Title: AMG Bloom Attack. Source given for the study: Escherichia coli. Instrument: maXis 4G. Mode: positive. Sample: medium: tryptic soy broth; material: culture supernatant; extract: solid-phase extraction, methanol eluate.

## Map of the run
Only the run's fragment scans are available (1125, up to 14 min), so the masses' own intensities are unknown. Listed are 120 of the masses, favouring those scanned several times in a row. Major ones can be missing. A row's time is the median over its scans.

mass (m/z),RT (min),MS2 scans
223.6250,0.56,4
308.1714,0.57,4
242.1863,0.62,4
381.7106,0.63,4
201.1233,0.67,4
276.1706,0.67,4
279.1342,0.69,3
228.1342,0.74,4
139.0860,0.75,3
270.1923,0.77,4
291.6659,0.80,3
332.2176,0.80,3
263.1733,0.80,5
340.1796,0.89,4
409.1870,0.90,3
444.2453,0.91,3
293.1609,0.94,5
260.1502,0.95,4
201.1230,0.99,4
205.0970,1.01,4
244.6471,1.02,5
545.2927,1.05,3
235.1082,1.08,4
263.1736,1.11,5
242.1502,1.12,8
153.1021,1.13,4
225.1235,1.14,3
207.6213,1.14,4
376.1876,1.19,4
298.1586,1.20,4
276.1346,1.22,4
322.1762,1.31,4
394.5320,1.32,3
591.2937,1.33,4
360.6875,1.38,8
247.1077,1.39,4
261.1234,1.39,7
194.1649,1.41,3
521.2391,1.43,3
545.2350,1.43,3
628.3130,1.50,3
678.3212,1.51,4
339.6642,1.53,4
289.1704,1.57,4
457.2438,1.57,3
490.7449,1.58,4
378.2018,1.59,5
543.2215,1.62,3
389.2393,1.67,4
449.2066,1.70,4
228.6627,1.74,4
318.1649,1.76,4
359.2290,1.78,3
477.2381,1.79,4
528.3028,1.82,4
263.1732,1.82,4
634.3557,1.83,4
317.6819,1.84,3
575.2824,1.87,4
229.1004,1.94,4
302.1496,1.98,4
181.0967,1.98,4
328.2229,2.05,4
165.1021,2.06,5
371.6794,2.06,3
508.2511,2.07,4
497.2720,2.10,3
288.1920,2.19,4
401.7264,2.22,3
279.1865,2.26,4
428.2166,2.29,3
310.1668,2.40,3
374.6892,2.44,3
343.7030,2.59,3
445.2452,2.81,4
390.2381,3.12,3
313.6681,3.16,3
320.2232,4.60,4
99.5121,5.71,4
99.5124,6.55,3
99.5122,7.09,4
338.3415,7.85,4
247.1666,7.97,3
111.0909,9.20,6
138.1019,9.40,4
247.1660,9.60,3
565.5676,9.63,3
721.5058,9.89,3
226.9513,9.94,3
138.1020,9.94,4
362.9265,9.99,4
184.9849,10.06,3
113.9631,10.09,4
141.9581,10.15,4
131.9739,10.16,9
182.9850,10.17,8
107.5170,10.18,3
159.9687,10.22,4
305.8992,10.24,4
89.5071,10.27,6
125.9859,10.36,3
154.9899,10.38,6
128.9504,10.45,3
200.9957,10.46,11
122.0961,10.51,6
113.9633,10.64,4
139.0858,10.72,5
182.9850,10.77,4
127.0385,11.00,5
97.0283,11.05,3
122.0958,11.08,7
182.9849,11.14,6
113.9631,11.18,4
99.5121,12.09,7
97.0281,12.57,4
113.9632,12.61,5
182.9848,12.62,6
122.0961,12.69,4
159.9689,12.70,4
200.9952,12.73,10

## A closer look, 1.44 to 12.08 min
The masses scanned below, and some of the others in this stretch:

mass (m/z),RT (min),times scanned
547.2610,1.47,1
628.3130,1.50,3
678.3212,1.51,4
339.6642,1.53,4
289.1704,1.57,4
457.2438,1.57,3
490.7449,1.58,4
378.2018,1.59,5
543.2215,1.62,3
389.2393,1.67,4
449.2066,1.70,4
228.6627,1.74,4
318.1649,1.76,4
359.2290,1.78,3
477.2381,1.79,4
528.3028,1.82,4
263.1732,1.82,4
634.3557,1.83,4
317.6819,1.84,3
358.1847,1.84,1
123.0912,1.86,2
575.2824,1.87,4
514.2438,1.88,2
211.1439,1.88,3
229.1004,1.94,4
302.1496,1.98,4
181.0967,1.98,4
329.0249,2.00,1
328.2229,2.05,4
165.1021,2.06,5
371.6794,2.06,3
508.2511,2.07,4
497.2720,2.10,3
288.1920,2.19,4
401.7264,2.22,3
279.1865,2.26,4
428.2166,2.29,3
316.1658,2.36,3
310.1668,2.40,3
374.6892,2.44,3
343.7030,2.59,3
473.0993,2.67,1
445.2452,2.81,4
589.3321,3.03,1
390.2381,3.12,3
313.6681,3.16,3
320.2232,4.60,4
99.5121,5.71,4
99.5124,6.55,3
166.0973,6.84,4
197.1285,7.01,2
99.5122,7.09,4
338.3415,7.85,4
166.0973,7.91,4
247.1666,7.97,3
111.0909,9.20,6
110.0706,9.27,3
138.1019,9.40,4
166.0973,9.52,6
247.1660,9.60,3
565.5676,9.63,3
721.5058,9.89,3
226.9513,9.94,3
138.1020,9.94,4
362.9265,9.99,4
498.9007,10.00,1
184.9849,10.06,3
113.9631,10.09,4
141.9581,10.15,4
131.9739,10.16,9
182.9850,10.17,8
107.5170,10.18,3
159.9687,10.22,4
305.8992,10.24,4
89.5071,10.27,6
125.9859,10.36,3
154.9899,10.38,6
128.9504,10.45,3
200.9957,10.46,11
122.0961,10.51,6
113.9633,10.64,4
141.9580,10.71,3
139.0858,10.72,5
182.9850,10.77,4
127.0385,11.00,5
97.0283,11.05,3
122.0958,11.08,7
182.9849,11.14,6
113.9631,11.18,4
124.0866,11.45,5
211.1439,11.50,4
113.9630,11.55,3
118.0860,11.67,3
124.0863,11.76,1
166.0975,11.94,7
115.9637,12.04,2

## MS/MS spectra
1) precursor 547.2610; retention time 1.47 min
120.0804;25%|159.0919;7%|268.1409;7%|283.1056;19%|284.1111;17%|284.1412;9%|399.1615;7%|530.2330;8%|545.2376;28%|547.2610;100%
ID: Ion C24H35N8O7+, likely [M+H]+ of C24H34N8O7; structure open. Estimated probability 0.87. Likely class: Polypeptides. This scan alone may not settle the call.
Peak assignments:
  547.2610: precursor
  530.2330: C24H32N7O7+ (loss of NH3)
  159.0919: C10H11N2+
  120.0804: C8H10N+
Ranked candidates for C24H34N8O7 [M+H]+:
  0.14 N=C(N)NCCCC(NC(=O)C1CCC(=O)N1)C(=O)NC(Cc1ccccc1)C(=O)NC(CC(N)=O)C(=O)O (in silico)
  0.86 none of these

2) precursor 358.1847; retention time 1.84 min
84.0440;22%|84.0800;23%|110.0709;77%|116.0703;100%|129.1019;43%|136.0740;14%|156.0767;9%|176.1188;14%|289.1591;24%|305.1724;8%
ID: By mass alone: 116.0703 C5H10NO2+, 84.0800 C5H10N+.

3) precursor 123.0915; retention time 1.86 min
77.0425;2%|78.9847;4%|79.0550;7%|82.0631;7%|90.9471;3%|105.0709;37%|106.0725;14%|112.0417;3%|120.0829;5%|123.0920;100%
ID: Composition C7H11N2+; not identified further. This scan alone may not settle the call.

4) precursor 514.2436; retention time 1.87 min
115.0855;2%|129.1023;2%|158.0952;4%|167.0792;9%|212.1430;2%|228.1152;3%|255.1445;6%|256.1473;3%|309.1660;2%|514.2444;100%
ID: Tentative composition C21H36N7O6S+. This scan alone may not settle the call. Estimated probability 0.70.
Peak assignments:
  514.2444: precursor
  255.1445: C11H19N4O3+
  228.1152: C10H18N3OS+
  212.1430: C15H18N+
  158.0952: C11H12N+
  129.1023: C6H13N2O+
  115.0855: C5H11N2O+

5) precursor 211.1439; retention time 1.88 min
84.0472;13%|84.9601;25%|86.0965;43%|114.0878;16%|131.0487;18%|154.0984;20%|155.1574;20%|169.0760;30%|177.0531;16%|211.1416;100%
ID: Tentative composition C11H19N2O2+.

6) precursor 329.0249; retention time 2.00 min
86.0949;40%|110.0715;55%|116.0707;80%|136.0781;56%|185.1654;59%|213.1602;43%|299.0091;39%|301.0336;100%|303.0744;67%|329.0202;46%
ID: By mass alone: 116.0707 C5H10NO2+, 86.0949 C5H12N+.

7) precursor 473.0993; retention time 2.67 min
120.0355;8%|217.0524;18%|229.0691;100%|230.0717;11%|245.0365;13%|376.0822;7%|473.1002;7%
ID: Candidate ion formulas, none certain: C20H22N2NaO8S+ 0.12.

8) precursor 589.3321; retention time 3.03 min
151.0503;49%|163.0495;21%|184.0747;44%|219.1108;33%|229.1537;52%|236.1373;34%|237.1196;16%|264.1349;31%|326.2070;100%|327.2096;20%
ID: Not annotated.

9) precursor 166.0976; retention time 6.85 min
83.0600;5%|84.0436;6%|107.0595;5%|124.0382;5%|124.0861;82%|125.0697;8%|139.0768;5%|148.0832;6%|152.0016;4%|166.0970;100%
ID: Ion C8H12N3O+, likely [M+H]+ of C8H11N3O; structure open. Estimated probability 0.98.
Peak assignments:
  166.0970: precursor
  125.0697: C6H9N2O+ (loss of C2H3N)
  124.0861: C6H10N3+ (loss of C2H2O)
  107.0595: C6H7N2+ (loss of C2H5NO)
  84.0436: C4H6NO+ (loss of C4H6N2)
  83.0600: C4H7N2+ (loss of C4H5NO)
Ranked candidates for C8H11N3O [M+H]+:
  0.07 CC(=O)Nc1cnc(C)nc1C (in silico)
  0.07 N-(2,5-dimethylpyrimidin-4-yl)acetamide, CC(=O)Nc1nc(C)ncc1C (in silico)
  0.06 N-(4,6-dimethylpyrimidin-2-yl)acetamide, CC(=O)Nc1nc(C)cc(C)n1
  0.06 1-(4,6-dimethyl-1,3,5-triazin-2-yl)propan-2-one, CC(=O)Cc1nc(C)nc(C)n1
  0.03 N-(2,6-dimethylpyrimidin-4-yl)acetamide, CC(=O)Nc1cc(C)nc(C)n1 (in silico)
  0.71 none of these

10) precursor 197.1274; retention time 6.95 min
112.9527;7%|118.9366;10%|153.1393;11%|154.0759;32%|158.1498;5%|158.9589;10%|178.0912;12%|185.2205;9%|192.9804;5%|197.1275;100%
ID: Tentative composition C10H17N2O2+. This scan alone may not settle the call.

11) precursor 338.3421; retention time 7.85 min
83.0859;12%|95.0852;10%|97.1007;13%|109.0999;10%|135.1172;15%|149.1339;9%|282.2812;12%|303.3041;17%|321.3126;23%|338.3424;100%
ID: Level 3: C22H43NO | [M+H]+ | FA 22:1 amide or isomer. (fatty acid amide).
Peak assignments:
  338.3424: precursor
  321.3126: C22H41O+ (loss of NH3)
  303.3041: C22H39+ (loss of H2O + NH3)
  282.2812: C18H36NO+ (loss of C4H8)
  135.1172: C10H15+
  109.0999: C8H13+
  97.1007: C7H13+
  95.0852: C7H11+
  83.0859: C6H11+

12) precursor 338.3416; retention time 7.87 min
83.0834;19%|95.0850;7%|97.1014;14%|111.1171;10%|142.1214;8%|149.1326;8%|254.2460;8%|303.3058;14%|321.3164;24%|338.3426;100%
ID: Ion C22H44NO+, likely [M+H]+ of C22H43NO; structure open. Estimated probability 0.96.
Peak assignments:
  338.3426: precursor
  321.3164: C22H41O+ (loss of NH3)
  303.3058: C22H39+ (loss of H2O + NH3)
  254.2460: C16H32NO+ (loss of C6H12)
  149.1326: C11H17+
  142.1214: C8H16NO+ (loss of C14H28)
  111.1171: C8H15+
  97.1014: C7H13+
  95.0850: C7H11+

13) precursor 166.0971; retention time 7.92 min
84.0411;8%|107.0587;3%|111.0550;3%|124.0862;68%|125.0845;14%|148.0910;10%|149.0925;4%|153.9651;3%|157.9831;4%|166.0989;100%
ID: Ion C8H12N3O+, likely [M+H]+ of C8H11N3O; structure open. Estimated probability 0.95. Likely class: Organonitrogen compounds.
Peak assignments:
  166.0989: precursor
  124.0862: C6H10N3+ (loss of C2H2O)
  111.0550: C5H7N2O+ (loss of C3H5N)
  107.0587: C6H7N2+ (loss of C2H5NO)
Ranked candidates for C8H11N3O [M+H]+:
  0.08 N-(2,5-dimethylpyrimidin-4-yl)acetamide, CC(=O)Nc1nc(C)ncc1C (in silico)
  0.06 N-(2,6-dimethylpyrimidin-4-yl)acetamide, CC(=O)Nc1cc(C)nc(C)n1 (in silico)
  0.06 N-(4,6-dimethylpyrimidin-2-yl)acetamide, CC(=O)Nc1nc(C)cc(C)n1
  0.80 none of these

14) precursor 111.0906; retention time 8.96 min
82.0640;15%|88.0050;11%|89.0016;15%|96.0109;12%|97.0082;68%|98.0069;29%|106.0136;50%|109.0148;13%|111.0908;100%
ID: Composition C6H11N2+; not identified further. This scan alone may not settle the call.

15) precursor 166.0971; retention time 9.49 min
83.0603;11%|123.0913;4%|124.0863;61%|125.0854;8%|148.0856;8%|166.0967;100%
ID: Ion C8H12N3O+, likely [M+H]+ of C8H11N3O; structure open. Estimated probability 0.95. Likely class: Organonitrogen compounds.
Peak assignments:
  166.0967: precursor
  148.0856: C8H10N3+ (loss of H2O)
  124.0863: C6H10N3+ (loss of C2H2O)
  123.0913: C7H11N2+ (loss of HNCO)
  83.0603: C4H7N2+ (loss of C4H5NO)
Ranked candidates for C8H11N3O [M+H]+:
  0.05 N-(4,6-dimethylpyrimidin-2-yl)acetamide, CC(=O)Nc1nc(C)cc(C)n1
  0.05 N-(2,5-dimethylpyrimidin-4-yl)acetamide, CC(=O)Nc1nc(C)ncc1C (in silico)
  0.90 none of these

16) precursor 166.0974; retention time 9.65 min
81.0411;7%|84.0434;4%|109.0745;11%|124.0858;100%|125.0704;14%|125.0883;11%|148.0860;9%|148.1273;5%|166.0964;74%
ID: Ion C8H12N3O+, likely [M+H]+ of C8H11N3O; structure open. Estimated probability 0.97. Likely class: Organonitrogen compounds.
Peak assignments:
  166.0964: precursor
  148.0860: C8H10N3+ (loss of H2O)
  125.0704: C6H9N2O+ (loss of C2H3N)
  124.0858: C6H10N3+ (loss of C2H2O)
  109.0745: C6H9N2+ (loss of C2H3NO)
  84.0434: C4H6NO+ (loss of C4H6N2)
Ranked candidates for C8H11N3O [M+H]+:
  0.05 N-(4,6-dimethylpyrimidin-2-yl)acetamide, CC(=O)Nc1nc(C)cc(C)n1
  0.05 N-(2,5-dimethylpyrimidin-4-yl)acetamide, CC(=O)Nc1nc(C)ncc1C (in silico)
  0.90 none of these

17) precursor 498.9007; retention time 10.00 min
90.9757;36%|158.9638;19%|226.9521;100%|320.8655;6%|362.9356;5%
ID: Reads as salt cluster ion. Estimated probability 0.80.

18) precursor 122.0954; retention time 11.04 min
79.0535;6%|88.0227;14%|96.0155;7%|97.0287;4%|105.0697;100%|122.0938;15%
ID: Composition C8H12N+; not identified further. Estimated probability 0.99. Likely class: Benzene and substituted derivatives.
Peak assignments:
  105.0697: C8H9+ (loss of NH3)
  79.0535: C6H7+ (loss of C2H5N)

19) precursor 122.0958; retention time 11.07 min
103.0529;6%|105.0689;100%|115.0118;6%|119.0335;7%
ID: Composition C8H12N+; not identified further. Estimated probability 0.98.
Peak assignments:
  105.0689: C8H9+ (loss of NH3)

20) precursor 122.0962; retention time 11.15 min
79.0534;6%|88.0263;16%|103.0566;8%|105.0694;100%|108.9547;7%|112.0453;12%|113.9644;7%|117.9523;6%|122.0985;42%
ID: Composition C8H12N+; not identified further. Estimated probability 0.98. Likely class: Benzene and substituted derivatives.
Peak assignments:
  105.0694: C8H9+ (loss of NH3)
  79.0534: C6H7+ (loss of C2H5N)

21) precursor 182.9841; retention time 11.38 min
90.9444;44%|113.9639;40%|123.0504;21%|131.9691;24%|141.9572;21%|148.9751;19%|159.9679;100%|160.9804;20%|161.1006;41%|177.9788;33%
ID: Reads as inorganic or metal-containing ion. This scan alone may not settle the call. Estimated probability 0.78.

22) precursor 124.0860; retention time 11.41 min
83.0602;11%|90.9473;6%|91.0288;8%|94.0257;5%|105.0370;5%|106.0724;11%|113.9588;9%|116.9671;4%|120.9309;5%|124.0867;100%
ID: Composition C6H10N3+; not identified further. This scan alone may not settle the call.

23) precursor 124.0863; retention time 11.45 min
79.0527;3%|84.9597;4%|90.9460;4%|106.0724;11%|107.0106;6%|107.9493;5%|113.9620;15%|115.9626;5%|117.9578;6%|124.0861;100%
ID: Composition C6H10N3+; not identified further. This scan alone may not settle the call.

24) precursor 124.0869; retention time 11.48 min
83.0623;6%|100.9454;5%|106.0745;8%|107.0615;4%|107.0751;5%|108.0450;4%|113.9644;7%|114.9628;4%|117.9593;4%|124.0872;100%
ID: Composition C6H10N3+; not identified further. This scan alone may not settle the call.

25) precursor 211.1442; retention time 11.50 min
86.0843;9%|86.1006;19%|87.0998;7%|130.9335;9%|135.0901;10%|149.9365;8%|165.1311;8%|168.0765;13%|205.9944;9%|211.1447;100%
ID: Composition C11H19N2O2+; not identified further. This scan alone may not settle the call.

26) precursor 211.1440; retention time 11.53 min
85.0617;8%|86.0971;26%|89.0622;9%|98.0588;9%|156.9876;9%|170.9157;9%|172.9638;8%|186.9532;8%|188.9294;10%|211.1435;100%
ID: Ion C11H19N2O2+, likely [M+H]+ of C11H18N2O2; structure open.

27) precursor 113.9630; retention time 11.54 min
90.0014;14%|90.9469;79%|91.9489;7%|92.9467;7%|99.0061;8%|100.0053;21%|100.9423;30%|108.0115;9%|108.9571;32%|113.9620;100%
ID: Reads as inorganic or metal-containing ion. Estimated probability 0.80.

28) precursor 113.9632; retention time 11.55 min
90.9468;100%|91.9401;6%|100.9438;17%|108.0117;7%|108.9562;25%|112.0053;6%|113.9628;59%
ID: Reads as inorganic or metal-containing ion. Estimated probability 0.80.

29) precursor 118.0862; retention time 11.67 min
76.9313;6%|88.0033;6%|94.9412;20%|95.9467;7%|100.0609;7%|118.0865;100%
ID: Tentative composition C5H12NO2+.

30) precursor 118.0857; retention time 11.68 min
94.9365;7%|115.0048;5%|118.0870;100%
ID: Composition C5H12NO2+; not identified further. This scan alone may not settle the call.

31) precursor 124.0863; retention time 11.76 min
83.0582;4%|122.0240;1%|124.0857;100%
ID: Composition C6H10N3+; not identified further. This scan alone may not settle the call.

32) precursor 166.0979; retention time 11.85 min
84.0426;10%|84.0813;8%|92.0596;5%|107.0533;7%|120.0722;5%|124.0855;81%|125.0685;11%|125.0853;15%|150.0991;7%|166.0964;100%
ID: Ion C8H12N3O+, likely [M+H]+ of C8H11N3O; structure open. This scan alone may not settle the call. Estimated probability 0.84.
Peak assignments:
  166.0964: precursor
  124.0855: C6H10N3+ (loss of C2H2O)
  84.0813: C5H10N+ (loss of C3H2N2O)
  84.0426: C4H6NO+ (loss of C4H6N2)
Ranked candidates for C8H11N3O [M+H]+:
  0.08 N-(2,5-dimethylpyrimidin-4-yl)acetamide, CC(=O)Nc1nc(C)ncc1C (in silico)
  0.04 CC(=O)Nc1cnc(C)nc1C (in silico)
  0.03 CC(=O)Nc1nc(C)cnc1C (in silico)
  0.85 none of these

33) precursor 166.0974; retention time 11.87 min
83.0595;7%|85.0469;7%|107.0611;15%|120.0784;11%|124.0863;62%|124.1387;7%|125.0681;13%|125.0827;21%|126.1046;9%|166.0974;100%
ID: Ion C8H12N3O+, likely [M+H]+ of C8H11N3O; structure open. Estimated probability 0.85.
Peak assignments:
  166.0974: precursor
  124.0863: C6H10N3+ (loss of C2H2O)
  107.0611: C6H7N2+ (loss of C2H5NO)
  83.0595: C4H7N2+ (loss of C4H5NO)
Ranked candidates for C8H11N3O [M+H]+:
  0.09 N-(2,5-dimethylpyrimidin-4-yl)acetamide, CC(=O)Nc1nc(C)ncc1C (in silico)
  0.04 CC(=O)Nc1cnc(C)nc1C (in silico)
  0.04 CC(=O)Nc1nc(C)cnc1C (in silico)
  0.83 none of these

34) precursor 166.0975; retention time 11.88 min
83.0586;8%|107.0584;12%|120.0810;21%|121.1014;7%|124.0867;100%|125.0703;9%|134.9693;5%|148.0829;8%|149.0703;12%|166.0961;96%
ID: Ion C8H12N3O+, likely [M+H]+ of C8H11N3O; structure open. Estimated probability 0.84.
Peak assignments:
  166.0961: precursor
  149.0703: C8H9N2O+ (loss of NH3)
  125.0703: C6H9N2O+ (loss of C2H3N)
  124.0867: C6H10N3+ (loss of C2H2O)
  107.0584: C6H7N2+ (loss of C2H5NO)
  83.0586: C4H7N2+ (loss of C4H5NO)

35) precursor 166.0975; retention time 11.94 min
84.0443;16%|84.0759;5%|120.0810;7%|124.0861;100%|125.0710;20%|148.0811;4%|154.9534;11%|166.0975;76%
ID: Ion C8H12N3O+, likely [M+H]+ of C8H11N3O; structure open. Estimated probability 0.88.
Peak assignments:
  166.0975: precursor
  125.0710: C6H9N2O+ (loss of C2H3N)
  124.0861: C6H10N3+ (loss of C2H2O)
  84.0443: C4H6NO+ (loss of C4H6N2)
Ranked candidates for C8H11N3O [M+H]+:
  0.08 CC(=O)Nc1ccc(C)c(N)n1 (in silico)
  0.04 CC(=O)Nc1cc(C)cc(N)n1 (in silico)
  0.03 CC(=O)Nc1nc(N)ccc1C (in silico)
  0.85 none of these

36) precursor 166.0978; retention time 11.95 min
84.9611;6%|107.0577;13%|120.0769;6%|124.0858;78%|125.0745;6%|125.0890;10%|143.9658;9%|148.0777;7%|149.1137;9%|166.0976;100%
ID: Ion C8H12N3O+, likely [M+H]+ of C8H11N3O; structure open. This scan alone may not settle the call. Estimated probability 0.81.
Peak assignments:
  166.0976: precursor
  124.0858: C6H10N3+ (loss of C2H2O)

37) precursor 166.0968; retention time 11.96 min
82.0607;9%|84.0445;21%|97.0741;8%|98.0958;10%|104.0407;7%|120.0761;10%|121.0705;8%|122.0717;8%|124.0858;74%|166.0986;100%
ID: Ion C8H12N3O+, likely [M+H]+ of C8H11N3O; structure open. This scan alone may not settle the call. Estimated probability 0.80.
Peak assignments:
  166.0986: precursor
  124.0858: C6H10N3+ (loss of C2H2O)
  122.0717: C6H8N3+ (loss of C2H4O)
  98.0958: C6H12N+ (loss of C2N2O)
  97.0741: C5H9N2+ (loss of C3H3NO)
  84.0445: C4H6NO+ (loss of C4H6N2)
Ranked candidates for C8H11N3O [M+H]+:
  0.07 N-(2,5-dimethylpyrimidin-4-yl)acetamide, CC(=O)Nc1nc(C)ncc1C (in silico)
  0.03 CC(=O)Nc1cnc(C)nc1C (in silico)
  0.03 CC(=O)Nc1nc(C)cnc1C (in silico)
  0.87 none of these

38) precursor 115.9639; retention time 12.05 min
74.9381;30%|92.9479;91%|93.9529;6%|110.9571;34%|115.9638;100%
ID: Reads as inorganic or metal-containing ion. Estimated probability 0.80.

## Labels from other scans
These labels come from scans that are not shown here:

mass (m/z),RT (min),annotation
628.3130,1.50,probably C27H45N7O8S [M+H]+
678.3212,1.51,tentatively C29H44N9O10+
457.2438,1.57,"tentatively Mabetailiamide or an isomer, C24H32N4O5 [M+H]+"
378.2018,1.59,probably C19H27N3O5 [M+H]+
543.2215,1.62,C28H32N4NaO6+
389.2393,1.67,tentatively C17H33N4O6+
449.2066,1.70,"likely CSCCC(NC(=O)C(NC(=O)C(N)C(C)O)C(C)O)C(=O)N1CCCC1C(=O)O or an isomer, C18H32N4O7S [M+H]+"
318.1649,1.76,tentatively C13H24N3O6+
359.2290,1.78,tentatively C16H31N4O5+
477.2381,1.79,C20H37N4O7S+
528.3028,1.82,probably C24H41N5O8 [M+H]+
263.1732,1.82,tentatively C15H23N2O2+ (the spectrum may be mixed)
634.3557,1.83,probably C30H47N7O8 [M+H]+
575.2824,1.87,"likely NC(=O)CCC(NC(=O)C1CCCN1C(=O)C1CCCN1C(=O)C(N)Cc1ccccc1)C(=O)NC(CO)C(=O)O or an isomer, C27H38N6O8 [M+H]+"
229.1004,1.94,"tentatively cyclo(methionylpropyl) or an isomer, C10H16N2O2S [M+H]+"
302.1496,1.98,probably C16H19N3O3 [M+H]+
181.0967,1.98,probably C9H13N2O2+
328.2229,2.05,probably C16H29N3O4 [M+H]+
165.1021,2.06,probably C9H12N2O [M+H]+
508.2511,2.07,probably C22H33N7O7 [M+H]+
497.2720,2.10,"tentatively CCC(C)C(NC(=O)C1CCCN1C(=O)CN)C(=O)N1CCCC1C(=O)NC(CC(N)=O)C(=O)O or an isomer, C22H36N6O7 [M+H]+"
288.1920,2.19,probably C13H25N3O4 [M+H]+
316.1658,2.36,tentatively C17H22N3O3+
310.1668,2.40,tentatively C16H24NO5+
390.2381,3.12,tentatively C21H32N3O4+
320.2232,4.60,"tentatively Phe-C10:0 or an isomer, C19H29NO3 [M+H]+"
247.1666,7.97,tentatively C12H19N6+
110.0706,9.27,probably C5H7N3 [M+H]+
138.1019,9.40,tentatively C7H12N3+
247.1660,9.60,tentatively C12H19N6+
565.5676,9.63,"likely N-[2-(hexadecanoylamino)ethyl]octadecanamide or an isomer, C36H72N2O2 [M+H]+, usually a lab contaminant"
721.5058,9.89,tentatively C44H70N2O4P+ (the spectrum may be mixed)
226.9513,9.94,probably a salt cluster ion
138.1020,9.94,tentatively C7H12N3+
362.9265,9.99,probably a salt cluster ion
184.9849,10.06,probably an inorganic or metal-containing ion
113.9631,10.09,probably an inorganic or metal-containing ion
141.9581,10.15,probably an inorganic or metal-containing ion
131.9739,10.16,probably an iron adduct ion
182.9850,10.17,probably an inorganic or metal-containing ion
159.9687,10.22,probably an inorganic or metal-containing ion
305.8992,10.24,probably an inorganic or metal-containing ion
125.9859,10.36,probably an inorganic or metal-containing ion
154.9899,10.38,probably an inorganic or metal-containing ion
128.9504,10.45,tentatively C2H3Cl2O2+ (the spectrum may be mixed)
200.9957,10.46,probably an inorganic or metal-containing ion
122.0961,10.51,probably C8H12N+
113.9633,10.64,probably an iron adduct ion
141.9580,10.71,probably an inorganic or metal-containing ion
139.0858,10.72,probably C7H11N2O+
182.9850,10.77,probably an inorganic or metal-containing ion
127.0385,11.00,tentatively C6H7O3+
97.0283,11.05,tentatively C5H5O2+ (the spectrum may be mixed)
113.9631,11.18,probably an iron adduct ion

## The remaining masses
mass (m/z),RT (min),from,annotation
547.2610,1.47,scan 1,probably C24H34N8O7 [M+H]+
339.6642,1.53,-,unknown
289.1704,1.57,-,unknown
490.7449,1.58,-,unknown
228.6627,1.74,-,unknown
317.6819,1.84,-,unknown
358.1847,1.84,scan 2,unknown
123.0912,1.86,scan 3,probably C7H11N2+
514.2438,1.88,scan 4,tentatively C21H36N7O6S+
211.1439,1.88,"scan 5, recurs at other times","tentatively C11H19N2O2+ (perhaps background, or a peak's tail)"
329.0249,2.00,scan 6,unknown
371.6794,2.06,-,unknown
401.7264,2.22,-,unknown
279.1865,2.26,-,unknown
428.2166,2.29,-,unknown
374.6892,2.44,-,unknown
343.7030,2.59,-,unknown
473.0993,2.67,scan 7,unknown
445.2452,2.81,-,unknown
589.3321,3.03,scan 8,unknown
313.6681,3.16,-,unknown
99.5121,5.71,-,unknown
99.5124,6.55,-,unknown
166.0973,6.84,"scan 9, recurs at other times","probably C8H11N3O [M+H]+ (perhaps background, or a peak's tail)"
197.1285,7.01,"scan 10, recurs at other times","tentatively C10H17N2O2+ (perhaps background, or a peak's tail)"
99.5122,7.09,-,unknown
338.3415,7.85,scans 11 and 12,"tentatively FA 22:1 amide or an isomer, C22H43NO [M+H]+, usually a lab contaminant"
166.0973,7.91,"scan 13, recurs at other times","probably C8H11N3O [M+H]+ (perhaps background, or a peak's tail)"
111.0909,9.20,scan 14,probably C6H11N2+
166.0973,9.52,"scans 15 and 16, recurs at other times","probably C8H11N3O [M+H]+ (perhaps background, or a peak's tail)"
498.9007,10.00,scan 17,probably a salt cluster ion
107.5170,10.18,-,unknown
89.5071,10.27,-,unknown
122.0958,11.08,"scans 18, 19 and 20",C8H12N+
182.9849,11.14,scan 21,probably an inorganic or metal-containing ion
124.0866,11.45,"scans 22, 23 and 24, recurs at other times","probably C6H10N3+ (perhaps background, or a peak's tail)"
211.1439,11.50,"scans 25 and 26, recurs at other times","probably C11H18N2O2 [M+H]+ (perhaps background, or a peak's tail)"
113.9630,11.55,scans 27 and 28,probably an inorganic or metal-containing ion
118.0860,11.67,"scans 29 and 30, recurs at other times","tentatively C5H12NO2+ (perhaps background, or a peak's tail)"
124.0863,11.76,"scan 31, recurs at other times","probably C6H10N3+ (perhaps background, or a peak's tail)"
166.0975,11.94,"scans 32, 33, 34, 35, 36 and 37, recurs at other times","probably C8H11N3O [M+H]+ (perhaps background, or a peak's tail)"
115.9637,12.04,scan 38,probably an inorganic or metal-containing ion